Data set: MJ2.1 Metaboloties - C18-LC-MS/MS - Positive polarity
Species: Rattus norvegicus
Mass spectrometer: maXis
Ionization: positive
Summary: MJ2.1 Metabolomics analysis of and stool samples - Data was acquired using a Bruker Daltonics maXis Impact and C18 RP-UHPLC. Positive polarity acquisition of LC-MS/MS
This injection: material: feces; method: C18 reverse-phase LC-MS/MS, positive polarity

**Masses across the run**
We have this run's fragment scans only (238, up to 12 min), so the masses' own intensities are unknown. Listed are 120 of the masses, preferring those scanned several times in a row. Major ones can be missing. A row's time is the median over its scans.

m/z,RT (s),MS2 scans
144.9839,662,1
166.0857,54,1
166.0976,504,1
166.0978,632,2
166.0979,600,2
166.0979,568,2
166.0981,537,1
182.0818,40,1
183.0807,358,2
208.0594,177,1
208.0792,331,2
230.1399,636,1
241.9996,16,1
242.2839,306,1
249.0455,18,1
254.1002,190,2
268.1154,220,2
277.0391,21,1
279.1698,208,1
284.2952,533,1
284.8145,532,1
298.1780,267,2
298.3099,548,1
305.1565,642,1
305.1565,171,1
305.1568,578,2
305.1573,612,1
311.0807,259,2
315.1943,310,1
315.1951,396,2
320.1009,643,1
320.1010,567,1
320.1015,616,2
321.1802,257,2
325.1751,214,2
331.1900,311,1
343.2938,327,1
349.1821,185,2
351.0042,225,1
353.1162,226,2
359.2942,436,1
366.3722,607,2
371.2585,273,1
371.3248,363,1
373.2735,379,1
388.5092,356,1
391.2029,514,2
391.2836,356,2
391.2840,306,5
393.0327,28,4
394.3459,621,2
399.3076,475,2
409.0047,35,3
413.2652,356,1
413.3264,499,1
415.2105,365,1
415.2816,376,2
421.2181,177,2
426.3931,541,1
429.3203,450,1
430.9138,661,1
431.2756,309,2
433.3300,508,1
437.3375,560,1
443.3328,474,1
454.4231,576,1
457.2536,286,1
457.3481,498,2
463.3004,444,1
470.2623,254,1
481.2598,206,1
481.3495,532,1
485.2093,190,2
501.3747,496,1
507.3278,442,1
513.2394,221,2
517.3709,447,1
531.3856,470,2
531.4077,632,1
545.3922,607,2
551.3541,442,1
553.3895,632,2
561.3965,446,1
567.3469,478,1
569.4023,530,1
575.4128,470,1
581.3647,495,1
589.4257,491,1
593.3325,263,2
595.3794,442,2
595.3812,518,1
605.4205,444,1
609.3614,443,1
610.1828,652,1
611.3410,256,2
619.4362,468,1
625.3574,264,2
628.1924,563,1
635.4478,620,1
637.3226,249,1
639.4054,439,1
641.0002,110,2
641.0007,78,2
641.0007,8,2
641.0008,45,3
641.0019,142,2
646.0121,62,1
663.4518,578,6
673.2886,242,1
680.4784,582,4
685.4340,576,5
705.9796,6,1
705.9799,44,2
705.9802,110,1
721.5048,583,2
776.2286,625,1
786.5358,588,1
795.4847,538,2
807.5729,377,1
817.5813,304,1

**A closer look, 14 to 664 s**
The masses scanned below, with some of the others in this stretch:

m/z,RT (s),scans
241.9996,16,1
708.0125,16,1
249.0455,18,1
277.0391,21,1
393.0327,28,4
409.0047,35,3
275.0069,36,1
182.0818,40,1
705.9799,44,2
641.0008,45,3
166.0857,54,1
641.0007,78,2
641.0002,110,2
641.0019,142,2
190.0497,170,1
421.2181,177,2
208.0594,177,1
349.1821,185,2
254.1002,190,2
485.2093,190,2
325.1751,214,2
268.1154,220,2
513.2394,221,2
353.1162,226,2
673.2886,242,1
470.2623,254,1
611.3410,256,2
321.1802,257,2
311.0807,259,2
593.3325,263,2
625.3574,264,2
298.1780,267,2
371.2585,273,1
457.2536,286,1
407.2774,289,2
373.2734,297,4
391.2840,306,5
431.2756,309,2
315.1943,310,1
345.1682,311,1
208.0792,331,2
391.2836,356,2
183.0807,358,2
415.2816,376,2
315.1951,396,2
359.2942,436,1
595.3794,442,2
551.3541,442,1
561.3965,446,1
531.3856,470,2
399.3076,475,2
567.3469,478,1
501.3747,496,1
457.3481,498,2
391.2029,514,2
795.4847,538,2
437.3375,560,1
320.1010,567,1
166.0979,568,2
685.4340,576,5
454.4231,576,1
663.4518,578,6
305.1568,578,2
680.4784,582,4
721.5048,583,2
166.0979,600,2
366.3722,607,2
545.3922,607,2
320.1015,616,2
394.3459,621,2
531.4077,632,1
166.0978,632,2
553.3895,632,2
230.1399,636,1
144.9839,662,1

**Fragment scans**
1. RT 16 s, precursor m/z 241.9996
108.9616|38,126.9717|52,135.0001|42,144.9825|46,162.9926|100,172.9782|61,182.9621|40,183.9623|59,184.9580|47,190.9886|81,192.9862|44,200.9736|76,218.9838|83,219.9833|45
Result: Reads as inorganic or metal-containing ion.

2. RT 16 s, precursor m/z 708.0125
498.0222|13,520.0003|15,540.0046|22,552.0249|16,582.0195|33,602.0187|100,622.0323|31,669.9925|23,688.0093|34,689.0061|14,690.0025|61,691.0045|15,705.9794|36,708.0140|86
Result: Neutral losses: H2O to 690.0025, HF to 688.0093.

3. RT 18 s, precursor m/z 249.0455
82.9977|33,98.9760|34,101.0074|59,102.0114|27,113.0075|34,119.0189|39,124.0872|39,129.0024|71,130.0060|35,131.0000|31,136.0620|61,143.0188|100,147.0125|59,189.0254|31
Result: Neutral losses: C2H4O2 to 189.0254.

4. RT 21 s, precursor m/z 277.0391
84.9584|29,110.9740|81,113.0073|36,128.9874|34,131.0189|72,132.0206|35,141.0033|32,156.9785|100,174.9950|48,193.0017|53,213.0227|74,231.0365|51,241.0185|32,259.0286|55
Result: Neutral losses: H2O to 259.0286, 2 H2O to 241.0185, CH2O2 + H2O to 213.0227.

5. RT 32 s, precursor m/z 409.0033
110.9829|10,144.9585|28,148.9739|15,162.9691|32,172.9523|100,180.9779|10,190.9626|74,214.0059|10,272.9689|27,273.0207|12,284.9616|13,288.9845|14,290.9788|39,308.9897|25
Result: Reads as inorganic or metal-containing ion.

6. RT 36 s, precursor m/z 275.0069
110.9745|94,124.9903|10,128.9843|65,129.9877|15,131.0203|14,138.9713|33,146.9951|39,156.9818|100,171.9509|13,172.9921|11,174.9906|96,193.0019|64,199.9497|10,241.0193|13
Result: Reads as metal adduct ion.

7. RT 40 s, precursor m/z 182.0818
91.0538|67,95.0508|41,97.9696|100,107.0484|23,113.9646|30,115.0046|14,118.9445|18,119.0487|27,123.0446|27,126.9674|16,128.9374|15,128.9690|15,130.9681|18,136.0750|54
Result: Best ion formula, uncertain: C9H12NO3+. Much of the strong signal is not assigned to this ion.

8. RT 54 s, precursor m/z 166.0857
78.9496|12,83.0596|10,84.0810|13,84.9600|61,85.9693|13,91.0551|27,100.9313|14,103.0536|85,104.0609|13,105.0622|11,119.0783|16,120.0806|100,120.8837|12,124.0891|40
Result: Ion C9H12NO2+, likely [M+H]+ of C9H11NO2; structure open.
Fragment ions:
  120.0806 C8H10N+ loss of CH2O2
  103.0536 C8H7+ loss of CH5NO2
  91.0551 C7H7+ loss of C2H5NO2
  84.0810 C5H10N+ loss of C4H2O2
Chance of each structure for C9H11NO2 [M+H]+:
  Phenylalanine, NC(Cc1ccccc1)C(=O)O, p=0.23
  something else, p=0.77

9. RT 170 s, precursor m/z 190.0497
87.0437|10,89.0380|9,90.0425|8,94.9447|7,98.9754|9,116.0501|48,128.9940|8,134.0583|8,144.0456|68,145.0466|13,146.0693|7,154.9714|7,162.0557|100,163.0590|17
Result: Ion C10H8NO3+, likely [M+H]+ of C10H7NO3; structure open. A better scan would help confirm this.
Fragment ions:
  162.0557 C9H8NO2+ loss of CO
  116.0501 C8H6N+ loss of C2H2O3
  89.0380 C7H5+
Chance of each structure for C10H7NO3 [M+H]+:
  Kynurenic acid, O=C(O)c1cc(=O)c2ccccc2[nH]1, p=0.21
  8-hydroxy-2-quinolinecarboxylic acid, O=C(O)c1ccc2cccc(O)c2n1, p=0.08
  something else, p=0.71

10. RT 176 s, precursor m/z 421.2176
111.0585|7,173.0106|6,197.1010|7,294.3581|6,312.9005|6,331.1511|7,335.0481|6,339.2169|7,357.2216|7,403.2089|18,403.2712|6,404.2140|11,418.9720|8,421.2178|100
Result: Neutral losses: H2O to 403.2089.

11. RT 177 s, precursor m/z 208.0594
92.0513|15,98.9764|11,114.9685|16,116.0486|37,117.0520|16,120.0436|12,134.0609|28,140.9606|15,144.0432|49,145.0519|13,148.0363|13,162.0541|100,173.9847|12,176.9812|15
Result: Best ion formula, uncertain: C10H10NO4+. A better scan would help confirm this.
Fragment ions:
  162.0541 C9H8NO2+ loss of CH2O2
  145.0519 C9H7NO+•
  134.0609 C8H8NO+ loss of C2H2O3
  120.0436 C7H6NO+ loss of C3H4O3
  116.0486 C8H6N+ loss of C2H4O4

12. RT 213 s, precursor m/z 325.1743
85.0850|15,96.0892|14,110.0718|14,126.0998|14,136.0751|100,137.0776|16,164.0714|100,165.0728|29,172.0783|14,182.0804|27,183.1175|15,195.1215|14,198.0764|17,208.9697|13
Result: Best ion formula, uncertain: C16H25N2O5+. A better scan would help confirm this.
Fragment ions:
  198.0764 C9H12NO4+
  183.1175 C14H15+
  182.0804 C9H12NO3+
  164.0714 C9H10NO2+
  136.0751 C8H10NO+

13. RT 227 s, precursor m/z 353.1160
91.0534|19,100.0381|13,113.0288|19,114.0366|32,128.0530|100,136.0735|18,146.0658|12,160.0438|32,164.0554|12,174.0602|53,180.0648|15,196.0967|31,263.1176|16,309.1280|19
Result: [M+H]+ of C16H20N2O5S; best candidate, uncertain: Benzylpenicilloic acid, CC1(C)SC(C(NC(=O)Cc2ccccc2)C(=O)O)NC1C(=O)O. Class: Carboxylic acids and derivatives. A better scan would help confirm this.
Fragment ions:
  309.1280 C15H21N2O3S+ loss of CO2
  196.0967 C10H14NO3+
  180.0648 C9H10NO3+
  164.0554 C5H10NO5+
  128.0530 C6H10NS+
  114.0366 C5H8NS+
  91.0534 C7H7+
Chance of each structure for C16H20N2O5S [M+H]+:
  Benzylpenicilloic acid, CC1(C)SC(C(NC(=O)Cc2ccccc2)C(=O)O)NC1C(=O)O, p=0.64
  CC1(C)C(C(=O)O)N2C(=O)C(NC(=O)Cc3ccccc3)C2[SH]1O, p=0.06
  something else, p=0.30

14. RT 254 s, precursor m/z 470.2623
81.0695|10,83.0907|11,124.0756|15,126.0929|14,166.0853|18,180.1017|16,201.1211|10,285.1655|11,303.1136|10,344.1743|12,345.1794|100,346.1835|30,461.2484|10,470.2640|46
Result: Fragments with one fitting formula: 81.0695 C6H9+.

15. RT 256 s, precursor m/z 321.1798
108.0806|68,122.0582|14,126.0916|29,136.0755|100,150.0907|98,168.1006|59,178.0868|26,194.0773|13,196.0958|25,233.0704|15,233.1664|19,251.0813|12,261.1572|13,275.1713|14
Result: Ion C17H25N2O4+, likely [M+H]+ of C17H24N2O4; structure open. A better scan would help confirm this.
Fragment ions:
  196.0958 C10H14NO3+
  178.0868 C10H12NO2+
  150.0907 C9H12NO+
  136.0755 C8H10NO+
  126.0916 C7H12NO+
  108.0806 C7H10N+

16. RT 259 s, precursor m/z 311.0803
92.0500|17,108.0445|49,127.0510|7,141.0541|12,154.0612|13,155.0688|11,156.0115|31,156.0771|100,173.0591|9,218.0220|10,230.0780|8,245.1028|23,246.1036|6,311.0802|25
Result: Likely Sulfadimethoxine, COc1cc(NS(=O)(=O)c2ccc(N)cc2)nc(OC)n1 (C12H14N4O4S, [M+H]+).
Fragment ions:
  311.0802 C12H15N4O4S+ (precursor)
  245.1028 C12H13N4O2+ loss of H2O2S
  218.0220 C6H8N3O4S+ from *S(=O)(=O)Nc1cc(OC)nc(OC)n1
  156.0771 C6H10N3O2+ from *Nc1cc(OC)nc(OC)n1
  156.0115 C6H6NO2S+ from *S(=O)(=O)c1ccc(N)cc1
  155.0688 C6H9N3O2+•
  154.0612 C6H8N3O2+ from *Nc1cc(OC)nc(OC)n1
  141.0541 C7H9O3+
  127.0510 C5H7N2O2+
  108.0445 C6H6NO+
  92.0500 C6H6N+ from *c1ccc(N)cc1
Chance of each structure for C12H14N4O4S [M+H]+:
  Sulfadimethoxine, COc1cc(NS(=O)(=O)c2ccc(N)cc2)nc(OC)n1, p=0.77
  sulphamoprine, COc1cc(OC)nc(NS(=O)(=O)c2ccc(N)cc2)n1, p=0.09
  Sulfadoxine, COc1ncnc(NS(=O)(=O)c2ccc(N)cc2)c1OC, p=0.05
  something else, p=0.09

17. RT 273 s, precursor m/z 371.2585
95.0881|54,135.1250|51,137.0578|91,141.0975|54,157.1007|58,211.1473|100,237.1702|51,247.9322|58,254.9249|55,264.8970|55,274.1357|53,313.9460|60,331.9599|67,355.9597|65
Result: Best ion formula, uncertain: C24H35O3+. Much of the strong signal is not assigned to this ion.

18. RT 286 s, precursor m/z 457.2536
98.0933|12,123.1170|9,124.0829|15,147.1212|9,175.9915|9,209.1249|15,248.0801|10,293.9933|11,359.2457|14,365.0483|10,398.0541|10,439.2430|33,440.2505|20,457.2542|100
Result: Best ion formula, uncertain: C25H38NaO6+. A better scan would help confirm this.

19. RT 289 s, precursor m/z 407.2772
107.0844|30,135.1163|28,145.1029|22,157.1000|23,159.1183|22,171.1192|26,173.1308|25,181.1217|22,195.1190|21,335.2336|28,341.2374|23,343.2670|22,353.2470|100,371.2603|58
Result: Ion formula C24H39O5+; adduct and structure open. A better scan would help confirm this. Much of the strong signal is not assigned to this ion.

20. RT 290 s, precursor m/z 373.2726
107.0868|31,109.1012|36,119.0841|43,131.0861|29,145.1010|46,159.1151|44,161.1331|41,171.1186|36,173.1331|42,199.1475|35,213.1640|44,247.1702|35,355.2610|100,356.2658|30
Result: Ion formula C24H37O3+; adduct and structure open.

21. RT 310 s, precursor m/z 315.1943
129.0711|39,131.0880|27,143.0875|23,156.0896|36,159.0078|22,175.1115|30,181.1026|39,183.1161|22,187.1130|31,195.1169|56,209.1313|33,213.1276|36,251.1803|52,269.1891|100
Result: Ion formula C20H27O3+; adduct and structure open. Much of the strong signal is not assigned to this ion.

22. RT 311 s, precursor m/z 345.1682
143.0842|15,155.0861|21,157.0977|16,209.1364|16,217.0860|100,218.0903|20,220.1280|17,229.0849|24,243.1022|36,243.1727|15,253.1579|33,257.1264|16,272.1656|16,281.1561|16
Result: Ion formula C20H25O5+; adduct and structure open. A better scan would help confirm this.

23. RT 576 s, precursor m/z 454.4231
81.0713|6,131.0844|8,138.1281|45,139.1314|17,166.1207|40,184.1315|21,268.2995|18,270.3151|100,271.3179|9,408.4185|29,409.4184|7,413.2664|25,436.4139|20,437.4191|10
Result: [M+H]+ of C28H55NO3; a weak lead is 10-(octadecylamino)-10-oxodecanoic acid, CCCCCCCCCCCCCCCCCCNC(=O)CCCCCCCCC(=O)O or something close to it. A better scan would help confirm this.
Fragment ions:
  436.4139 C28H54NO2+ loss of H2O
  408.4185 C27H54NO+ loss of CH2O2
  270.3151 C18H40N+
  268.2995 C18H38N+
  138.1281 C9H16N+

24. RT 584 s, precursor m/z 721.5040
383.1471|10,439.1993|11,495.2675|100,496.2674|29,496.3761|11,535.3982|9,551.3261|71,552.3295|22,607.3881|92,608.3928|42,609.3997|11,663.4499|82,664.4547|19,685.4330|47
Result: Best ion formula, uncertain: C44H70N2O4P+. This ion alone may not settle the call.

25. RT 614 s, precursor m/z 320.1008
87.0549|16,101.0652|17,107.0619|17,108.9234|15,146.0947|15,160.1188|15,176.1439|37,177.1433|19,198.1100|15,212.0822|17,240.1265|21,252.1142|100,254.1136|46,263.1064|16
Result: Fragments with one fitting formula: 87.0549 C3H7N2O+.

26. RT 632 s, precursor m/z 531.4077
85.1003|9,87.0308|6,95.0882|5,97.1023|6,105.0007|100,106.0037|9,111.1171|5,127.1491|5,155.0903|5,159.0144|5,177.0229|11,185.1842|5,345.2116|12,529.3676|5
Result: [M+H]+ of C30H58O5S; probably CCCCCCCCCCCCOC(=O)CCSCCC(=O)OCCCCCCC(O)CCCCC or a near isomer. Class: Carboxylic acids and derivatives.
Fragment ions:
  127.1491 C9H19+
  111.1171 C8H15+
  105.0007 C3H5O2S+
  85.1003 C6H13+

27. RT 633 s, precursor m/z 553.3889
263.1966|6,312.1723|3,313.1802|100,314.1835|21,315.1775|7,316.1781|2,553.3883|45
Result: Elutes with scan 26, and together they fit one molecule, C30H58O5S, as [M+H]+ there and [M+Na]+ here. So this ion is probably C30H58NaO5S+.
Fragment ions:
  553.3883 C30H58NaO5S+ (precursor)
  313.1802 C15H30NaO3S+
Chance of each structure for C30H58O5S [M+Na]+:
  Didodecyl 3,3'-sulphinylbispropionate, CCCCCCCCCCCCOC(=O)CC[S+]([O-])CCC(=O)OCCCCCCCCCCCC, p=0.37
  something else, p=0.63

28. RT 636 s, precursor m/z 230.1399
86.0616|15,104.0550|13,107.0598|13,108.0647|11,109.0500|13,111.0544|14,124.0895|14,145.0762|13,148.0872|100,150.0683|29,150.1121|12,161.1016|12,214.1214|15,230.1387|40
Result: Best ion formula, uncertain: C12H16N5+. This ion alone may not settle the call.
Fragment ions:
  230.1387 C12H16N5+ (precursor)
  214.1214 C12H14N4+•
  148.0872 C8H10N3+ loss of C4H6N2
  145.0762 C9H9N2+ loss of C3H7N3
  109.0500 C4H5N4+
  107.0598 C6H7N2+

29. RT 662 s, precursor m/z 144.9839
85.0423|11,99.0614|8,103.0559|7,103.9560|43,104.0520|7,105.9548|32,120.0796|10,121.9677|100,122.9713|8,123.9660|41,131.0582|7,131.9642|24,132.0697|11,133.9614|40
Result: Reads as inorganic or metal-containing ion.

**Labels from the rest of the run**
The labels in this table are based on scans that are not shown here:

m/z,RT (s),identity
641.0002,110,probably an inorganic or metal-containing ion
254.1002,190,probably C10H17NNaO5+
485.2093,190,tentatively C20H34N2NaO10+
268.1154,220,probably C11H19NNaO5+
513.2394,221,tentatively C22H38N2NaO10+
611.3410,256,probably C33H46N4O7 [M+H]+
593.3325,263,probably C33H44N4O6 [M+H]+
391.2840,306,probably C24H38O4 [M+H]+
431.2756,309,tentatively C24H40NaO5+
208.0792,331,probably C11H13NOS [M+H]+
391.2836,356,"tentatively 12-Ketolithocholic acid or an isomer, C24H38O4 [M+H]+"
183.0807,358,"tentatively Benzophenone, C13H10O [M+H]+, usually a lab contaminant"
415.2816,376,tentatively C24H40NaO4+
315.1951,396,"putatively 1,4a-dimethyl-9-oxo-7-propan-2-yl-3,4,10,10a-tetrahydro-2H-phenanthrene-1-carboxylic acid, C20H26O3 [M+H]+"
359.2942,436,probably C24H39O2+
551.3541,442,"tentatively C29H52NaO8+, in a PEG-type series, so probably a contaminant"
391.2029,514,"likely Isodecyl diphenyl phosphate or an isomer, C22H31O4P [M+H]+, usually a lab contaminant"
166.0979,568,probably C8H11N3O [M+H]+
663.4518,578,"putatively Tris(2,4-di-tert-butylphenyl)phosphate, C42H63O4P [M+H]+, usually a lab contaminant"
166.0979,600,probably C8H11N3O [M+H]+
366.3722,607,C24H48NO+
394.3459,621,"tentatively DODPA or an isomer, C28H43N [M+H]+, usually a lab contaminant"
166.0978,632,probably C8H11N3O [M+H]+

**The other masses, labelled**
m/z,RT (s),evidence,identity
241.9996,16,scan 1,probably an inorganic or metal-containing ion
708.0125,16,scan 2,unlabelled
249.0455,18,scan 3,unlabelled
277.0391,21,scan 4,unlabelled
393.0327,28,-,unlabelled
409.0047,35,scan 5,probably an inorganic or metal-containing ion
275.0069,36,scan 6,probably a metal adduct ion
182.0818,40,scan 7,tentatively C9H12NO3+ (the spectrum may be mixed)
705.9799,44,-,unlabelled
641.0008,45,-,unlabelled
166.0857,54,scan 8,probably C9H11NO2 [M+H]+
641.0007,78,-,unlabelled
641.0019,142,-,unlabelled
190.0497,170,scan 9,probably C10H7NO3 [M+H]+
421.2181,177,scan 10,unlabelled
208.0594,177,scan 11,tentatively C10H10NO4+
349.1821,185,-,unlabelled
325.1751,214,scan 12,tentatively C16H25N2O5+
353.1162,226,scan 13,"tentatively Benzylpenicilloic acid, C16H20N2O5S [M+H]+"
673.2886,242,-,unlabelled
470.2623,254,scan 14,unlabelled
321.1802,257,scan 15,probably C17H24N2O4 [M+H]+
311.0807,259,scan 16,"likely Sulfadimethoxine, C12H14N4O4S [M+H]+, often an added standard"
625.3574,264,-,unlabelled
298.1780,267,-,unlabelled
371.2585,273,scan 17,tentatively C24H35O3+ (the spectrum may be mixed)
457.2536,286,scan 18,tentatively C25H38NaO6+
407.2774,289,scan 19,probably C24H39O5+ (the spectrum may be mixed)
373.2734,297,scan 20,probably C24H37O3+
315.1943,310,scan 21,probably C20H27O3+ (the spectrum may be mixed)
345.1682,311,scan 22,probably C20H25O5+
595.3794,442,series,"likely an ethoxylated polymer, one of a series 44.026 Da apart in neutral mass"
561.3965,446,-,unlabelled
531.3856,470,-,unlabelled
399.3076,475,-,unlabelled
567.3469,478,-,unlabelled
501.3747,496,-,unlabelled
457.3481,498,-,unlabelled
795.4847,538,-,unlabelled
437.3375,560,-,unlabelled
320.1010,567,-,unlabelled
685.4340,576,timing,"probably [M+Na]+ of the molecule that gives 663.4518 (putatively Tris(2,4-di-tert-butylphenyl)phosphate), usually a lab contaminant"
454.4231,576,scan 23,"tentatively 10-(octadecylamino)-10-oxodecanoic acid or an isomer, C28H55NO3 [M+H]+, usually a lab contaminant"
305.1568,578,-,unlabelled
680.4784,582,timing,"probably [M+NH4]+ of the molecule that gives 663.4518 (putatively Tris(2,4-di-tert-butylphenyl)phosphate), usually a lab contaminant"
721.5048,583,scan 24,tentatively C44H70N2O4P+
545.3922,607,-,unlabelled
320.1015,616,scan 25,unlabelled
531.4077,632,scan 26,"likely CCCCCCCCCCCCOC(=O)CCSCCC(=O)OCCCCCCC(O)CCCCC or an isomer, C30H58O5S [M+H]+, usually a lab contaminant"
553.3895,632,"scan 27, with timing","probably [M+Na]+ of the molecule that gives 531.4077 (likely CCCCCCCCCCCCOC(=O)CCSCCC(=O)OCCCCCCC(O)CCCCC or an isomer), usually a lab contaminant"
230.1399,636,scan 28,tentatively C12H16N5+
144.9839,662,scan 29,probably an inorganic or metal-containing ion

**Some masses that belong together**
- At 578 s, 3 masses probably come from one molecule, putatively Tris(2,4-di-tert-butylphenyl)phosphate (C42H63O4P), usually a lab contaminant: 663.4518 [M+H]+, 685.4340 [M+Na]+ and 680.4784 [M+NH4]+.
- At 632 s, 2 masses probably come from one molecule, likely CCCCCCCCCCCCOC(=O)CCSCCC(=O)OCCCCCCC(O)CCCCC or an isomer (C30H58O5S), usually a lab contaminant: 531.4077 [M+H]+ and 553.3895 [M+Na]+.